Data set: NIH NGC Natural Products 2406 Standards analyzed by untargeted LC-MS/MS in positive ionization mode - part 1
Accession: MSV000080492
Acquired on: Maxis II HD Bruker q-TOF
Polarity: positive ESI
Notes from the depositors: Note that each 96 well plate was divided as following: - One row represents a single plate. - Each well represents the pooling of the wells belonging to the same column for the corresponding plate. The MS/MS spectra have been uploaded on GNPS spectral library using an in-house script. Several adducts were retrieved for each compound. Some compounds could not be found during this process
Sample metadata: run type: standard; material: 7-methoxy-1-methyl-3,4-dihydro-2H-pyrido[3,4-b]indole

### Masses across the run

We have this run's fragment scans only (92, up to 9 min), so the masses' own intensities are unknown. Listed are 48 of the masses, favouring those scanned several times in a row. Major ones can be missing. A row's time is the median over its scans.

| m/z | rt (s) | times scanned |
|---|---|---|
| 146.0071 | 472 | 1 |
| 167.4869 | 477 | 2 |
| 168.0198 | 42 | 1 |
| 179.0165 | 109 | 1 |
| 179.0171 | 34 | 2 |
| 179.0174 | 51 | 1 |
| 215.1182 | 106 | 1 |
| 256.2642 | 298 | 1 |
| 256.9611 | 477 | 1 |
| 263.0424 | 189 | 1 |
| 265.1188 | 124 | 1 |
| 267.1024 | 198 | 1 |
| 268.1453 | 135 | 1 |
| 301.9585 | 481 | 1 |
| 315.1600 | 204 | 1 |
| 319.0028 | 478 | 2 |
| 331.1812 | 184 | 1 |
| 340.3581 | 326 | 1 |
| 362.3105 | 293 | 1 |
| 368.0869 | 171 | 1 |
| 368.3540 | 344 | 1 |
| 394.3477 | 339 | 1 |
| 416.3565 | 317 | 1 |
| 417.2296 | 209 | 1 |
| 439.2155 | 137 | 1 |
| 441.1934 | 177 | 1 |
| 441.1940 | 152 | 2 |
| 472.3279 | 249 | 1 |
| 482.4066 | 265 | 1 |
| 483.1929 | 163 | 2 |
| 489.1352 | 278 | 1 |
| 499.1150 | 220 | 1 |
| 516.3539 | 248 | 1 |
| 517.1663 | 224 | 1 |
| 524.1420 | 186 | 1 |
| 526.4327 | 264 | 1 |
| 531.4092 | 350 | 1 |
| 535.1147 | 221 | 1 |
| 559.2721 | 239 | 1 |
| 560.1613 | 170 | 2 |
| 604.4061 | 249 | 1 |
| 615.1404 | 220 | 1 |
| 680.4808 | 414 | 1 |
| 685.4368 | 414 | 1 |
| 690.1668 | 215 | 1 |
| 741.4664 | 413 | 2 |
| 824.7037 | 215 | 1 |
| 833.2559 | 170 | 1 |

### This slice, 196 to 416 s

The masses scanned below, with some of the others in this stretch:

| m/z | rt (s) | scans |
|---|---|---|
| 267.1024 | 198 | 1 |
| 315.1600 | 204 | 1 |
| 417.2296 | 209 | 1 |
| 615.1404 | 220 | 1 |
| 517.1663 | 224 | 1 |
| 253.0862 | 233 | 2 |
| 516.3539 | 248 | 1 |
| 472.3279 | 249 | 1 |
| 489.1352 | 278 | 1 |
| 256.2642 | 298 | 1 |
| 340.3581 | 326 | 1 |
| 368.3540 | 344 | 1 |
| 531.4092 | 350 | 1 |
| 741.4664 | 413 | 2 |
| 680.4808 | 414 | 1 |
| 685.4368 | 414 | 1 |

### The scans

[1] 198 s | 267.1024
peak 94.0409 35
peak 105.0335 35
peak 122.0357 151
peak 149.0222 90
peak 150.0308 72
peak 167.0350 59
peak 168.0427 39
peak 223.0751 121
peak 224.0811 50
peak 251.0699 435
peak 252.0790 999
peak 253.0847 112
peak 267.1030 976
The ion is C17H15O3+. Estimated probability 0.99. Likely class: Flavonoids.

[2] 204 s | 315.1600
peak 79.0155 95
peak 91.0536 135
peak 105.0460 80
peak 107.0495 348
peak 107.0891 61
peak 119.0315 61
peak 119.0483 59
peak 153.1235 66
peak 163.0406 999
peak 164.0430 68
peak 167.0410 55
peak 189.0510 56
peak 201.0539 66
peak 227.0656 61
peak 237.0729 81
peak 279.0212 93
C19H23O4+; most likely C19H22O4 as [M+H]+. No structure assigned. Estimated probability 0.91. Likely class: Coumarins and derivatives.

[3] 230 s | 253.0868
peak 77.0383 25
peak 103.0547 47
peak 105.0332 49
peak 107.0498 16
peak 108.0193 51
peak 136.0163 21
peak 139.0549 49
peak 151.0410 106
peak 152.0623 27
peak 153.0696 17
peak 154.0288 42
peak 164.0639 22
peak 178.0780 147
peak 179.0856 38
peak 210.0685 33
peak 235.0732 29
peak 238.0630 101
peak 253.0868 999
C16H13O3+; most likely C16H12O3 as [M+H]+. No structure assigned. Estimated probability 0.97. Likely class: Flavonoids.

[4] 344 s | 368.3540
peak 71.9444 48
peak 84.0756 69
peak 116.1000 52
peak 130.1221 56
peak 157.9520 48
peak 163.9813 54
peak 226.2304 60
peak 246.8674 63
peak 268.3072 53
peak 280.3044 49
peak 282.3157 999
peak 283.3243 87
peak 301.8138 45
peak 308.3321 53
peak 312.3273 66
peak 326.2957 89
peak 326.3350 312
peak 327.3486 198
The ion is C23H46NO2+. Estimated probability 0.99.

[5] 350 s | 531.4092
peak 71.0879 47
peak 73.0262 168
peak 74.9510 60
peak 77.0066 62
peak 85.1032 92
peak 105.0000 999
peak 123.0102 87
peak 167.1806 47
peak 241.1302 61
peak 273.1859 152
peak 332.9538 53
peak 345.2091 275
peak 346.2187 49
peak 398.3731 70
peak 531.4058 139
C30H59O5S+; most likely C30H58O5S as [M+H]+. No structure assigned. Estimated probability 0.97. Likely class: Carboxylic acids and derivatives.
Possible structures for C30H58O5S [M+H]+ (probability): Didodecyl 3,3'-sulphinylbispropionate, CCCCCCCCCCCCOC(=O)CC[S+]([O-])CCC(=O)OCCCCCCCCCCCC, p=0.44; CCCCCCCCCCCCOC(=O)CCSCCC(=O)OCCCCCCC(O)CCCCC, p=0.04; CCCCCCCCCCCCOC(=O)CCSCC(O)C(=O)OCCCCCCCCCCCC, p=0.03; CCCCCCCCCCCCOC(=O)CCSCCC(=O)OCCCCCCCCCCCCO (in silico), p=0.03; not listed, p=0.46

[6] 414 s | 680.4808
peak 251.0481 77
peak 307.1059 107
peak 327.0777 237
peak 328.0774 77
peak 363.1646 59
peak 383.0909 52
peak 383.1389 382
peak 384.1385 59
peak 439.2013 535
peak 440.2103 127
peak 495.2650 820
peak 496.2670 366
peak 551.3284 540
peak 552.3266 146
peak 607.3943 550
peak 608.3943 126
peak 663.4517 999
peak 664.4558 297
The ion is C42H67NO4P+. Estimated probability 0.94. Likely class: Organic phosphoric acids and derivatives.

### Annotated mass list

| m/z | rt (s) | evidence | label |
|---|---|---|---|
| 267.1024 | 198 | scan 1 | C17H15O3+ |
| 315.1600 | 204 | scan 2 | probably C19H22O4 [M+H]+ |
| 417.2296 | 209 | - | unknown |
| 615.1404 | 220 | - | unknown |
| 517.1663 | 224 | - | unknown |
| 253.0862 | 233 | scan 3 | probably C16H12O3 [M+H]+ |
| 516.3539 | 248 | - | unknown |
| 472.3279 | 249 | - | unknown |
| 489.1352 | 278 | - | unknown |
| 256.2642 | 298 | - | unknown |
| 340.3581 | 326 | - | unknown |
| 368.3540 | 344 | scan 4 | C23H46NO2+ |
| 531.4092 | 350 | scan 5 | probably C30H58O5S [M+H]+ |
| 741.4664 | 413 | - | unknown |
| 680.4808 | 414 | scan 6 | C42H67NO4P+ |
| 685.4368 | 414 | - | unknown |